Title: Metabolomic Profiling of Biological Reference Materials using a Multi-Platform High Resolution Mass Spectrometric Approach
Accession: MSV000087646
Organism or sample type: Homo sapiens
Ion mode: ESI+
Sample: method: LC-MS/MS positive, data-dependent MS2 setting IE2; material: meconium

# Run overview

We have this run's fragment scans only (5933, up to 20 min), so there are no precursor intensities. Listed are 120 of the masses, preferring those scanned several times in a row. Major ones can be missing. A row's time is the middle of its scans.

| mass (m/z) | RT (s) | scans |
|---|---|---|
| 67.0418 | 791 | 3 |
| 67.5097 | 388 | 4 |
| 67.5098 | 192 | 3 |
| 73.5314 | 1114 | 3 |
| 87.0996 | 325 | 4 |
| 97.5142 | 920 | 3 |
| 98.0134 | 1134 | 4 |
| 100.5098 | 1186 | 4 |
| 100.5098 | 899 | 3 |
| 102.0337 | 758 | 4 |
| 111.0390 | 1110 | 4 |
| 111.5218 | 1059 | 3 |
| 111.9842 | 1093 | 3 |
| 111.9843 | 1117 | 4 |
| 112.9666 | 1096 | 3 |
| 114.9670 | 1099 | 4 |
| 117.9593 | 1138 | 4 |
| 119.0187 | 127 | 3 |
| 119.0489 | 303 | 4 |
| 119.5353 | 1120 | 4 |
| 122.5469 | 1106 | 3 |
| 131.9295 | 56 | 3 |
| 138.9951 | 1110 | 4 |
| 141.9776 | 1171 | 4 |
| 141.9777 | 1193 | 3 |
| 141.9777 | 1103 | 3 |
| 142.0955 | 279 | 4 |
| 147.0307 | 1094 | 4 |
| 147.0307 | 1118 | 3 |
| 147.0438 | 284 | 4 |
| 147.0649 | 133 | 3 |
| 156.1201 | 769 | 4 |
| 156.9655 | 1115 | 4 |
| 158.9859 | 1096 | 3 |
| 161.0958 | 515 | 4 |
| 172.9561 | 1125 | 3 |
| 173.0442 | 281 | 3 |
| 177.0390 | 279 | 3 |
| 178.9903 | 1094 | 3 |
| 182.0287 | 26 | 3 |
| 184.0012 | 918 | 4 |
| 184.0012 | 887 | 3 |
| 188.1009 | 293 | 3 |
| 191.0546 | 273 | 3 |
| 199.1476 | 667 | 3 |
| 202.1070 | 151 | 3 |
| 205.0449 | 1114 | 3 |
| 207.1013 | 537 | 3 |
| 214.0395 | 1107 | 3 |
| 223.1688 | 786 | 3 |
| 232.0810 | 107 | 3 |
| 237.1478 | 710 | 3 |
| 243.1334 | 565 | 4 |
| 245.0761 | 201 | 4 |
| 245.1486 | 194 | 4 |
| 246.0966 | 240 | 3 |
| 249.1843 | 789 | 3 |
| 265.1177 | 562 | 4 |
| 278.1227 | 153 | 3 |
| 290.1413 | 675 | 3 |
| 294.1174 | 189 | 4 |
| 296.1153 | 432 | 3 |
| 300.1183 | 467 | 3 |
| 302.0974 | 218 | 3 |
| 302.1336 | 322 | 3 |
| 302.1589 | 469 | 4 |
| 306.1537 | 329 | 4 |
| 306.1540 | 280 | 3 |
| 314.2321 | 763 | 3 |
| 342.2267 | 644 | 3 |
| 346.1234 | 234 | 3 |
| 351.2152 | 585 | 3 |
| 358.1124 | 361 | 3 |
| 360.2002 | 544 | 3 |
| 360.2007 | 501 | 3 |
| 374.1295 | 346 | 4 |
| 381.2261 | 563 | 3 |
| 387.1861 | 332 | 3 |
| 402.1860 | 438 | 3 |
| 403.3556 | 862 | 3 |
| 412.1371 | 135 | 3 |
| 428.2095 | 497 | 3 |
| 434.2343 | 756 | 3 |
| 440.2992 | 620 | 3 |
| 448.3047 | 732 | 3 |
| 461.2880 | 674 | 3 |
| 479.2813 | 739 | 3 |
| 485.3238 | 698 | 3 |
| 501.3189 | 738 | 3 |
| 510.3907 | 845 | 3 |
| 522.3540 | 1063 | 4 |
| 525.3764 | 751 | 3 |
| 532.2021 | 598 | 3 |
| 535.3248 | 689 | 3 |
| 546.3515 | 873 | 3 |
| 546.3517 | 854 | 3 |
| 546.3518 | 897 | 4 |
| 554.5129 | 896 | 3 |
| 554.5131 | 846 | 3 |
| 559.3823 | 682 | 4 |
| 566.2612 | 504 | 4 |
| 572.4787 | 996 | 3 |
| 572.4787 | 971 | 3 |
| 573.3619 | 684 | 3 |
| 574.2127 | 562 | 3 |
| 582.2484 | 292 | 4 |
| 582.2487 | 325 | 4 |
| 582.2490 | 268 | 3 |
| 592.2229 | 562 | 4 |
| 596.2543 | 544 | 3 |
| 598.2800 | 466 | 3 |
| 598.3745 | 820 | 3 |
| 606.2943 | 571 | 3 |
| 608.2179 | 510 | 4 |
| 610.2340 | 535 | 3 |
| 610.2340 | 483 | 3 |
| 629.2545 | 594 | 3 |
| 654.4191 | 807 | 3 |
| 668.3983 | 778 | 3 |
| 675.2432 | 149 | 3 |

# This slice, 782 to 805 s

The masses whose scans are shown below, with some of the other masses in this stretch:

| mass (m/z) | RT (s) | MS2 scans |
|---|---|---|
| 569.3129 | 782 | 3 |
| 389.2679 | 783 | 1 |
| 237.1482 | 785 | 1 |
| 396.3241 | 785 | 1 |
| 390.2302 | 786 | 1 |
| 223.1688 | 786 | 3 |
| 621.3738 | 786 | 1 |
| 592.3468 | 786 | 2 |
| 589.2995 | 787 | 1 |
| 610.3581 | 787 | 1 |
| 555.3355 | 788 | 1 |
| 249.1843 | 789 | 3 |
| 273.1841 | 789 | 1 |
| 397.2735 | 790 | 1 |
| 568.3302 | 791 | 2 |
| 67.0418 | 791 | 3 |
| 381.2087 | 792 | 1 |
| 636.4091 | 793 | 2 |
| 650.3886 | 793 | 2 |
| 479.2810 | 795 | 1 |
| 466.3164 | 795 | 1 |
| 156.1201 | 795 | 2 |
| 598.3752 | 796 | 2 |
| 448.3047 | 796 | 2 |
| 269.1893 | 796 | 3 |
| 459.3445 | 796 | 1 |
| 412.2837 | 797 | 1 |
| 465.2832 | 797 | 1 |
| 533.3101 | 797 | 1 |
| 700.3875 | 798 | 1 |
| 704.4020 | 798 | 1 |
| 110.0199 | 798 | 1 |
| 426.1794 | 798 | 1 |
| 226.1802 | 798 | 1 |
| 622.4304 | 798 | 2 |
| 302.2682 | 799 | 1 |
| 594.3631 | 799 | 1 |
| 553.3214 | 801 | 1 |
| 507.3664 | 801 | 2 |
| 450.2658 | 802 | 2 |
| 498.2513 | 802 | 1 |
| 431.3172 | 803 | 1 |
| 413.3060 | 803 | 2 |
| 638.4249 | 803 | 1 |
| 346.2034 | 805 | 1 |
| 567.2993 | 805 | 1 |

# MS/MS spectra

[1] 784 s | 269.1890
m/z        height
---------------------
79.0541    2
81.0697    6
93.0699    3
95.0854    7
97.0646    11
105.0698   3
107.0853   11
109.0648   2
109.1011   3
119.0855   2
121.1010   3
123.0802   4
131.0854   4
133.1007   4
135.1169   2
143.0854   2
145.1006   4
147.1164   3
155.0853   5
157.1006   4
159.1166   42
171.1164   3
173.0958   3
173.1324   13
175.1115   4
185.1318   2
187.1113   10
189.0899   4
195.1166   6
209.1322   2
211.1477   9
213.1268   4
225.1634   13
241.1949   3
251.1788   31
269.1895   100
The ion is C19H25O+. Confidence 1.00. Likely class: Steroids and steroid derivatives.
Peak assignments: m/z 79.0541 C6H7+ loss of C13H18O; m/z 81.0697 C6H9+ loss of C13H16O; m/z 93.0699 C7H9+ loss of C12H16O; m/z 95.0854 C7H11+ loss of C12H14O; m/z 97.0646 C6H9O+ loss of C13H16; m/z 105.0698 C8H9+ loss of C11H16O; m/z 107.0853 C8H11+ loss of C11H14O; m/z 109.0648 C7H9O+ loss of C12H16; m/z 109.1011 C8H13+ loss of C11H12O; m/z 119.0855 C9H11+ loss of C10H14O; m/z 121.1010 C9H13+ loss of C10H12O; m/z 123.0802 C8H11O+ loss of C11H14; m/z 131.0854 C10H11+ loss of C9H14O; m/z 133.1007 C10H13+ loss of C9H12O; m/z 135.1169 C10H15+ loss of C9H10O; m/z 143.0854 C11H11+ loss of C8H14O; m/z 145.1006 C11H13+ loss of C8H12O; m/z 147.1164 C11H15+ loss of C8H10O; m/z 155.0853 C12H11+ loss of C7H14O; m/z 157.1006 C12H13+ loss of C7H12O; m/z 159.1166 C12H15+ loss of C7H10O; m/z 171.1164 C13H15+ loss of C6H10O; m/z 173.0958 C12H13O+ loss of C7H12; m/z 173.1324 C13H17+ loss of C6H8O; m/z 175.1115 C12H15O+ loss of C7H10; m/z 185.1318 C14H17+ loss of C5H8O; m/z 187.1113 C13H15O+ loss of C6H10; m/z 195.1166 C15H15+ loss of C4H10O; m/z 209.1322 C16H17+ loss of C3H8O; m/z 211.1477 C16H19+ loss of C3H6O; m/z 213.1268 C15H17O+ loss of C4H8; m/z 225.1634 C17H21+ loss of C2H4O; m/z 241.1949 C18H25+ loss of CO; m/z 251.1788 C19H23+ loss of H2O; m/z 269.1895 C19H25O+ precursor

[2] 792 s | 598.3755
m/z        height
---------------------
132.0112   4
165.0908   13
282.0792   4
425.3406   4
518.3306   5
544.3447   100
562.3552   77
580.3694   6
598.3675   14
Mass differences fit 2 H2O to 562.3552, 3 H2O to 544.3447. Candidate ion formulas, none certain: C32H56NO7S+ 0.16.

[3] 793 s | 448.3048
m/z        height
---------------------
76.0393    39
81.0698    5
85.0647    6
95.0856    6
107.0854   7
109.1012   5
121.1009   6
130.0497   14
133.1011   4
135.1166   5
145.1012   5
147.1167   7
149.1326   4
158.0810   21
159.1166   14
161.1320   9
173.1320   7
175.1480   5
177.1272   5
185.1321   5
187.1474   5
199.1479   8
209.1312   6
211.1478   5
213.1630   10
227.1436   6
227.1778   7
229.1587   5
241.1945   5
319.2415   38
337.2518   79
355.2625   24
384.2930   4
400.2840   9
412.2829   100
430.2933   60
Putatively glycocholic acid (C26H43NO6, [M+H-H2O]+): C(=O)(CCC(C)C1CCC2C3C(O)CC4CC(O)CCC4(C)C3CC(O)C12C)NCC(=O)O The isomer glycohyocholic acid (CC(CCC(=O)NCC(=O)O)C1CCC2C3C(O)C(O)C4CC(O)CCC4(C)C3CCC12C) fits about as well.
Peak assignments: m/z 76.0393 C2H6NO2+; m/z 81.0698 C6H9+; m/z 85.0647 C5H9O+; m/z 95.0856 C7H11+; m/z 107.0854 C8H11+; m/z 109.1012 C8H13+; m/z 121.1009 C9H13+; m/z 133.1011 C10H13+; m/z 135.1166 C10H15+; m/z 145.1012 C11H13+; m/z 147.1167 C11H15+; m/z 158.0810 C7H12NO3+; m/z 159.1166 C12H15+; m/z 161.1320 C12H17+; m/z 173.1320 C13H17+; m/z 185.1321 C14H17+; m/z 199.1479 C15H19+; m/z 211.1478 C16H19+; m/z 213.1630 C16H21+; m/z 227.1436 C16H19O+; m/z 229.1587 C16H21O+; m/z 241.1945 C18H25+; m/z 319.2415 C24H31+; m/z 337.2518 C24H33O+; m/z 355.2625 C24H35O2+ loss of C2H7NO3; m/z 412.2829 C26H38NO3+ loss of 2 H2O; m/z 430.2933 C26H40NO4+ loss of H2O

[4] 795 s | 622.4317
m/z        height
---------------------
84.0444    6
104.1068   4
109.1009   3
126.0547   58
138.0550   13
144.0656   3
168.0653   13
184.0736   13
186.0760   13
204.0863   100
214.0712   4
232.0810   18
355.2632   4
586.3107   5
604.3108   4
Likely formula C35H59NO8 ([M+H]+, ion C35H60NO8+). Confidence 0.83.
Peak assignments: m/z 84.0444 C4H6NO+; m/z 104.1068 C5H14NO+; m/z 126.0547 C6H8NO2+; m/z 138.0550 C7H8NO2+; m/z 168.0653 C8H10NO3+; m/z 186.0760 C8H12NO4+; m/z 204.0863 C8H14NO5+; m/z 232.0810 C9H14NO6+

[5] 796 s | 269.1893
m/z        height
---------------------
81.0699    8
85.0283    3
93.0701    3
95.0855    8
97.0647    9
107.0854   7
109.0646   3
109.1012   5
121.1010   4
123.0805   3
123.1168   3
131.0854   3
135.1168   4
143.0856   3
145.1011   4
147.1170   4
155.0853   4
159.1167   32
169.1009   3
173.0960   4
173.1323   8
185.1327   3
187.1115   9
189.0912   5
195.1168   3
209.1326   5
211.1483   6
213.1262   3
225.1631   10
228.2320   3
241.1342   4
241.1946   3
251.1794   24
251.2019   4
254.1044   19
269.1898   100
The ion is C19H25O+. Confidence 1.00. Likely class: Steroids and steroid derivatives. Possibly formed in the source.
Peak assignments: m/z 81.0699 C6H9+ loss of C13H16O; m/z 93.0701 C7H9+ loss of C12H16O; m/z 95.0855 C7H11+ loss of C12H14O; m/z 97.0647 C6H9O+ loss of C13H16; m/z 107.0854 C8H11+ loss of C11H14O; m/z 109.0646 C7H9O+ loss of C12H16; m/z 109.1012 C8H13+ loss of C11H12O; m/z 121.1010 C9H13+ loss of C10H12O; m/z 123.0805 C8H11O+ loss of C11H14; m/z 123.1168 C9H15+ loss of C10H10O; m/z 131.0854 C10H11+ loss of C9H14O; m/z 135.1168 C10H15+ loss of C9H10O; m/z 143.0856 C11H11+ loss of C8H14O; m/z 145.1011 C11H13+ loss of C8H12O; m/z 147.1170 C11H15+ loss of C8H10O; m/z 155.0853 C12H11+ loss of C7H14O; m/z 159.1167 C12H15+ loss of C7H10O; m/z 169.1009 C13H13+ loss of C6H12O; m/z 173.0960 C12H13O+ loss of C7H12; m/z 173.1323 C13H17+ loss of C6H8O; m/z 185.1327 C14H17+ loss of C5H8O; m/z 187.1115 C13H15O+ loss of C6H10; m/z 195.1168 C15H15+ loss of C4H10O; m/z 209.1326 C16H17+ loss of C3H8O; m/z 211.1483 C16H19+ loss of C3H6O; m/z 213.1262 C15H17O+ loss of C4H8; m/z 225.1631 C17H21+ loss of C2H4O; m/z 241.1946 C18H25+ loss of CO; m/z 251.1794 C19H23+ loss of H2O; m/z 269.1898 C19H25O+ precursor

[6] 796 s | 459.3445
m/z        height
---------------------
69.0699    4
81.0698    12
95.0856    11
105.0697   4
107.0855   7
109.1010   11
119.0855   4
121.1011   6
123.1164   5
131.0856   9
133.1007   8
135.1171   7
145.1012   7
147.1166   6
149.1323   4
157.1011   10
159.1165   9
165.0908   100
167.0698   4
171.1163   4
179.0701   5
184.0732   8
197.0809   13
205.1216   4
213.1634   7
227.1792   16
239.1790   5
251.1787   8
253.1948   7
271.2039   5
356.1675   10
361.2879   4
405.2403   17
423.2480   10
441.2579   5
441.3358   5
Candidate ion formulas, none certain: C29H47O4+ 0.76. If C29H47O4+: fragment formulas: 441.3358 C29H45O3+, 361.2879 C27H37+, 253.1948 C19H25+, 251.1787 C19H23+, 239.1790 C18H23+, 227.1792 C17H23+, 213.1634 C16H21+, 205.1216 C13H17O2+, 197.0809 C10H13O4+, 179.0701 C10H11O3+, 171.1163 C13H15+, 167.0698 C9H11O3+, 165.0908 C10H13O2+, 159.1165 C12H15+, 157.1011 C12H13+, 149.1323 C11H17+, 147.1166 C11H15+, 145.1012 C11H13+, 135.1171 C10H15+, 133.1007 C10H13+, 131.0856 C10H11+, 123.1164 C9H15+, 121.1011 C9H13+, 119.0855 C9H11+, 109.1010 C8H13+, 107.0855 C8H11+, 105.0697 C8H9+, 95.0856 C7H11+, 81.0698 C6H9+.

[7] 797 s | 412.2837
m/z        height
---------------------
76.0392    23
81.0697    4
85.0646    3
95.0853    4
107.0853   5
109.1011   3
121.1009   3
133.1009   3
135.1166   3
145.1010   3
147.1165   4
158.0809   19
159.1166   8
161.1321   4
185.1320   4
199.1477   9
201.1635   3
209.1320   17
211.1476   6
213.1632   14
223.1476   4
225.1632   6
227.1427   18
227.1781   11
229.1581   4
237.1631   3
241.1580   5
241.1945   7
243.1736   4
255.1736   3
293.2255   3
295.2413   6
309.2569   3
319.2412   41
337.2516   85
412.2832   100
The ion is C26H38NO3+. Confidence 0.99. Likely class: Steroids and steroid derivatives. Possibly formed in the source.
Peak assignments: m/z 76.0392 C2H6NO2+; m/z 81.0697 C6H9+; m/z 85.0646 C5H9O+; m/z 95.0853 C7H11+; m/z 107.0853 C8H11+; m/z 145.1010 C11H13+; m/z 147.1165 C11H15+; m/z 158.0809 C7H12NO3+; m/z 159.1166 C12H15+; m/z 161.1321 C12H17+; m/z 185.1320 C14H17+; m/z 199.1477 C15H19+; m/z 209.1320 C16H17+; m/z 211.1476 C16H19+; m/z 213.1632 C16H21+ loss of C10H17NO3; m/z 223.1476 C17H19+ loss of C9H19NO3; m/z 225.1632 C17H21+ loss of C9H17NO3; m/z 227.1427 C16H19O+ loss of C10H19NO2; m/z 229.1581 C16H21O+ loss of C10H17NO2; m/z 241.1580 C17H21O+ loss of C9H17NO2; m/z 241.1945 C18H25+ loss of C8H13NO3; m/z 243.1736 C17H23O+ loss of C9H15NO2; m/z 293.2255 C22H29+ loss of C4H9NO3; m/z 295.2413 C22H31+ loss of C4H7NO3; m/z 309.2569 C23H33+ loss of C3H5NO3; m/z 319.2412 C24H31+ loss of C2H7NO3; m/z 337.2516 C24H33O+ loss of C2H5NO2; m/z 412.2832 C26H38NO3+ precursor

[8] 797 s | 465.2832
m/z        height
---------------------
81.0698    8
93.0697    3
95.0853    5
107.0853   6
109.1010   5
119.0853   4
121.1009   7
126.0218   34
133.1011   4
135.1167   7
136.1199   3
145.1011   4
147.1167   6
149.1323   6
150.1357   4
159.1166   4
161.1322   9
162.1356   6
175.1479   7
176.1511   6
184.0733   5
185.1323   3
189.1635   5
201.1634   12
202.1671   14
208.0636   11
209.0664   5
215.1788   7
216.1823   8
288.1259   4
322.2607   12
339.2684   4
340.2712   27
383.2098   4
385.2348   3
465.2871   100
Fragments with one fitting formula: 161.1322 C12H17+, 159.1166 C12H15+, 149.1323 C11H17+, 147.1167 C11H15+, 145.1011 C11H13+, 135.1167 C10H15+, 133.1011 C10H13+, 121.1009 C9H13+, 119.0853 C9H11+, 109.1010 C8H13+, 107.0853 C8H11+, 95.0853 C7H11+, 93.0697 C7H9+, 81.0698 C6H9+.

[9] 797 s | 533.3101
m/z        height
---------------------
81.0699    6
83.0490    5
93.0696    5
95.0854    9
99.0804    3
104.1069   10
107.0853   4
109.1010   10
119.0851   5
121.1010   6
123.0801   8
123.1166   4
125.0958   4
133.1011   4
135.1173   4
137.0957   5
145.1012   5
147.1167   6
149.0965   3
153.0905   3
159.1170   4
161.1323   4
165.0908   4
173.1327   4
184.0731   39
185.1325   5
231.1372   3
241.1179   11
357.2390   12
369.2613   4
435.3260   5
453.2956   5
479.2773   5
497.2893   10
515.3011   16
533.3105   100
Mass differences fit H2O to 515.3011, 2 H2O to 497.2893. Fragments with one fitting formula: 173.1327 C13H17+, 161.1323 C12H17+, 159.1170 C12H15+, 149.0965 C10H13O+, 147.1167 C11H15+, 145.1012 C11H13+, 137.0957 C9H13O+, 133.1011 C10H13+, 125.0958 C8H13O+, 123.1166 C9H15+, 123.0801 C8H11O+, 121.1010 C9H13+, 119.0851 C9H11+, 109.1010 C8H13+, 107.0853 C8H11+, 104.1069 C5H14NO+, 99.0804 C6H11O+, 95.0854 C7H11+, 93.0696 C7H9+, 83.0490 C5H7O+, 81.0699 C6H9+.

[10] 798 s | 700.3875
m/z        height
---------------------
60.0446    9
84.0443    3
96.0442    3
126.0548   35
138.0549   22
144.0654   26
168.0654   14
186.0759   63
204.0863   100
Ion formula probably C35H58NO13+. Confidence 0.66.
Peak assignments: m/z 60.0446 C2H6NO+; m/z 126.0548 C6H8NO2+; m/z 138.0549 C7H8NO2+; m/z 144.0654 C6H10NO3+; m/z 168.0654 C8H10NO3+; m/z 186.0759 C8H12NO4+; m/z 204.0863 C8H14NO5+

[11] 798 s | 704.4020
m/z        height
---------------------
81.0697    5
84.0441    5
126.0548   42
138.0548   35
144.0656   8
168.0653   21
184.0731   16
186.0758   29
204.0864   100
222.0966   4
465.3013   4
Fragments with one fitting formula: 168.0653 C8H10NO3+, 144.0656 C6H10NO3+, 138.0548 C7H8NO2+, 126.0548 C6H8NO2+, 84.0441 C4H6NO+. Candidate ion formulas, none certain: C35H62NO11S+ 0.22.

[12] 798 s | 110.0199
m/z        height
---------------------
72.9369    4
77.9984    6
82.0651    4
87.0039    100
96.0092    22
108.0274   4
Likely inorganic or metal-containing ion. Confidence 0.92.

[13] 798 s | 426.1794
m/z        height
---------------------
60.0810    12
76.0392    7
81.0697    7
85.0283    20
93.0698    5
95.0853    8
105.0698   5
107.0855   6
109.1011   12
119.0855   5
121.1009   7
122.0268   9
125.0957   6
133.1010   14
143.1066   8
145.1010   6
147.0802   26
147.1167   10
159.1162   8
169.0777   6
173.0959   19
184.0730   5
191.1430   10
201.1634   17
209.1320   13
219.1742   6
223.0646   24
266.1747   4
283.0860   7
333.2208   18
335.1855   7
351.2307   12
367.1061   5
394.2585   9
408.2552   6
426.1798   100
Mass differences fit C3H9N to 367.1061. Fragments with one fitting formula: 159.1162 C12H15+, 147.1167 C11H15+, 145.1010 C11H13+, 143.1066 C8H15O2+, 133.1010 C10H13+, 125.0957 C8H13O+, 121.1009 C9H13+, 119.0855 C9H11+, 109.1011 C8H13+, 107.0855 C8H11+, 105.0698 C8H9+, 95.0853 C7H11+, 93.0698 C7H9+, 85.0283 C4H5O2+, 81.0697 C6H9+, 76.0392 C2H6NO2+, 60.0810 C3H10N+.

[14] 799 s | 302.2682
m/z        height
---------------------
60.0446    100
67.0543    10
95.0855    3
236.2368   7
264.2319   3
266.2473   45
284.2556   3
Likely formula C17H35NO3 ([M+H]+, ion C17H36NO3+). Confidence 0.97.
Peak assignments: m/z 60.0446 C2H6NO+; m/z 67.0543 C5H7+; m/z 236.2368 C16H30N+; m/z 266.2473 C17H32NO+ loss of 2 H2O
Possible structures for C17H35NO3 [M+H]+ (probability): 2-dodecyl-5-(hydroxymethyl)pyrrolidine-3,4-diol, CCCCCCCCCCCCC1NC(CO)C(O)C1O (8%); CCC(O)CCCCCCCCC1CCC(O)C(CO)N1 (in silico) (7%); 2-(hydroxymethyl)-6-undecylpiperidine-3,4-diol, CCCCCCCCCCCC1CC(O)C(O)C(CO)N1 (4%); not listed (81%)

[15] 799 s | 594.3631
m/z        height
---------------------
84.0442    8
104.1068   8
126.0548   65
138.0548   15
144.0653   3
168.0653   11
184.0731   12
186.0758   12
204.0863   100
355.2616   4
[M+H]+ of C32H51NO9; a weak lead is CC(=O)NC1C(OC2C=C3CC(O)CCC3(C)C3CCC4(C)C(C(C)CCC(=O)O)CCC4C23)OC(CO)C(O)C1O or something close to it. Confidence 0.51. Likely class: Steroids and steroid derivatives.
Peak assignments: m/z 84.0442 C4H6NO+; m/z 104.1068 C5H14NO+; m/z 126.0548 C6H8NO2+; m/z 138.0548 C7H8NO2+; m/z 168.0653 C8H10NO3+; m/z 186.0758 C8H12NO4+; m/z 204.0863 C8H14NO5+
Possible structures (probability): CC(=O)NC1C(OC2C=C3CC(O)CCC3(C)C3CCC4(C)C(C(C)CCC(=O)O)CCC4C23)OC(CO)C(O)C1O as [M+H]+ (18%); CC(=O)NC1C(OC2CCC3(C)C(C2)C(O)C(O)C2C4CCC(C(C)CCC(=O)O)C4(C)CCC23)OC(CO)C(O)C1O as [M+H-H2O]+ (8%); not listed (74%)

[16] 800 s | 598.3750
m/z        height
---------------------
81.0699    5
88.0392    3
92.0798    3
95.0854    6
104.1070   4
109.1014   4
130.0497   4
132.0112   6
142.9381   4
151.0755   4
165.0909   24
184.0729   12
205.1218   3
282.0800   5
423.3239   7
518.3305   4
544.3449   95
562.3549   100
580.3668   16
Mass differences fit 2 H2O to 562.3549, 3 H2O to 544.3449. Fragments with one fitting formula: 95.0854 C7H11+, 81.0699 C6H9+. Candidate ion formulas, none certain: C32H56NO7S+ 0.19.

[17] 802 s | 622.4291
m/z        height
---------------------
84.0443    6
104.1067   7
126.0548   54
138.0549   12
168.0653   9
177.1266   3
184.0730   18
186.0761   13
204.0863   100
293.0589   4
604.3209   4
Likely formula C35H59NO8 ([M+H]+, ion C35H60NO8+). Confidence 0.83. Likely class: Steroids and steroid derivatives.
Peak assignments: m/z 84.0443 C4H6NO+; m/z 104.1067 C5H14NO+; m/z 126.0548 C6H8NO2+; m/z 138.0549 C7H8NO2+; m/z 168.0653 C8H10NO3+; m/z 186.0761 C8H12NO4+; m/z 204.0863 C8H14NO5+

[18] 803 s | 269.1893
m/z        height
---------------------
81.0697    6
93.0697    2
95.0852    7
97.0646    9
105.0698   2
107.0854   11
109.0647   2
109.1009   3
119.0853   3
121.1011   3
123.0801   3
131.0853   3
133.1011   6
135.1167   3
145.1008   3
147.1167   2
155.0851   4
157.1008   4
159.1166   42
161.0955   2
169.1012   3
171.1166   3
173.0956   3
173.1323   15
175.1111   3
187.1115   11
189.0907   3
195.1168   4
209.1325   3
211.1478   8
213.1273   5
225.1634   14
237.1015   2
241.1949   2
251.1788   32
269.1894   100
The ion is C19H25O+. Confidence 1.00. Likely class: Steroids and steroid derivatives.
Peak assignments: m/z 81.0697 C6H9+ loss of C13H16O; m/z 93.0697 C7H9+ loss of C12H16O; m/z 95.0852 C7H11+ loss of C12H14O; m/z 97.0646 C6H9O+ loss of C13H16; m/z 105.0698 C8H9+ loss of C11H16O; m/z 107.0854 C8H11+ loss of C11H14O; m/z 109.0647 C7H9O+ loss of C12H16; m/z 109.1009 C8H13+ loss of C11H12O; m/z 119.0853 C9H11+ loss of C10H14O; m/z 121.1011 C9H13+ loss of C10H12O; m/z 123.0801 C8H11O+ loss of C11H14; m/z 131.0853 C10H11+ loss of C9H14O; m/z 133.1011 C10H13+ loss of C9H12O; m/z 135.1167 C10H15+ loss of C9H10O; m/z 145.1008 C11H13+ loss of C8H12O; m/z 147.1167 C11H15+ loss of C8H10O; m/z 155.0851 C12H11+ loss of C7H14O; m/z 157.1008 C12H13+ loss of C7H12O; m/z 159.1166 C12H15+ loss of C7H10O; m/z 161.0955 C11H13O+ loss of C8H12; m/z 169.1012 C13H13+ loss of C6H12O; m/z 171.1166 C13H15+ loss of C6H10O; m/z 173.0956 C12H13O+ loss of C7H12; m/z 173.1323 C13H17+ loss of C6H8O; m/z 175.1111 C12H15O+ loss of C7H10; m/z 187.1115 C13H15O+ loss of C6H10; m/z 195.1168 C15H15+ loss of C4H10O; m/z 209.1325 C16H17+ loss of C3H8O; m/z 211.1478 C16H19+ loss of C3H6O; m/z 213.1273 C15H17O+ loss of C4H8; m/z 225.1634 C17H21+ loss of C2H4O; m/z 241.1949 C18H25+ loss of CO; m/z 251.1788 C19H23+ loss of H2O; m/z 269.1894 C19H25O+ precursor

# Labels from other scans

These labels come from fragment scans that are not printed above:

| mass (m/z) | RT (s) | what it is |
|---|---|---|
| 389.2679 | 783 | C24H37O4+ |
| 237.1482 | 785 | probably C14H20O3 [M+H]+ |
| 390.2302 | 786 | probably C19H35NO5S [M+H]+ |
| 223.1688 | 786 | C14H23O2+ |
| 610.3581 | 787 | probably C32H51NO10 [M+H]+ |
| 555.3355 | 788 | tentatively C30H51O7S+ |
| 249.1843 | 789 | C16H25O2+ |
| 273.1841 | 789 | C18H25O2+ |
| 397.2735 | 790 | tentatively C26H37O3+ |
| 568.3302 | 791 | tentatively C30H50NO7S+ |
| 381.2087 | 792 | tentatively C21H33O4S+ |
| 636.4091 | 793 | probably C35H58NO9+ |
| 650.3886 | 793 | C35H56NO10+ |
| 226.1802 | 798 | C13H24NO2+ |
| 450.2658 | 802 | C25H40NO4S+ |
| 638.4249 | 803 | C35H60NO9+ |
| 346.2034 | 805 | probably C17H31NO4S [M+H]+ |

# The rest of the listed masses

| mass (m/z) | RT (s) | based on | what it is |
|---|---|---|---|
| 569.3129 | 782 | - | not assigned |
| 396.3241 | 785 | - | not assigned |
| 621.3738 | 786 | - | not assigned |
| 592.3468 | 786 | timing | probably [M+H-H2O]+ of the molecule that gives 610.3581 (C32H51NO10) |
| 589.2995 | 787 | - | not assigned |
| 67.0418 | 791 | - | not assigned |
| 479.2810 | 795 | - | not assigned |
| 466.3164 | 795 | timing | probably [M+H]+ of the molecule that gives 448.3047 (putatively glycocholic acid or an isomer) |
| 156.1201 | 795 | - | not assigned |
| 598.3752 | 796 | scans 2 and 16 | not assigned |
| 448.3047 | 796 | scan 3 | putatively glycocholic acid or an isomer, C26H43NO6 [M+H-H2O]+ |
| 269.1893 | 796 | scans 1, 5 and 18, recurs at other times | C19H25O+ (perhaps background, or a peak's tail) |
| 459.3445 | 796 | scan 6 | not assigned |
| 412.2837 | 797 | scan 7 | C26H38NO3+ |
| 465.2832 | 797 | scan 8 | not assigned |
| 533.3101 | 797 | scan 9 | not assigned |
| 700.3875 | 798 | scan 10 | tentatively C35H58NO13+ |
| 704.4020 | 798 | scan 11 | not assigned |
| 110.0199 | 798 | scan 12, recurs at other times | probably an inorganic or metal-containing ion (perhaps background, or a peak's tail) |
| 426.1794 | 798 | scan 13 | not assigned |
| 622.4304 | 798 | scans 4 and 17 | probably C35H59NO8 [M+H]+ |
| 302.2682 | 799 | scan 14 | probably C17H35NO3 [M+H]+ |
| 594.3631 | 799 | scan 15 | tentatively CC(=O)NC1C(OC2C=C3CC(O)CCC3(C)C3CCC4(C)C(C(C)CCC(=O)O)CCC4C23)OC(CO)C(O)C1O or an isomer, C32H51NO9 [M+H]+ |
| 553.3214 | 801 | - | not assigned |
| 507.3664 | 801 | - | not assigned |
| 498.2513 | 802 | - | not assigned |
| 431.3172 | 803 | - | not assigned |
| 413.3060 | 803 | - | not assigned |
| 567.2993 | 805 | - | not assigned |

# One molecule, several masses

- At 787 s, 2 masses probably come from one molecule, C32H51NO10: 610.3581 [M+H]+ and 592.3468 [M+H-H2O]+.
- At 796 s, 2 masses probably come from one molecule, putatively glycocholic acid or an isomer (C26H43NO6): 448.3047 [M+H-H2O]+ and 466.3164 [M+H]+.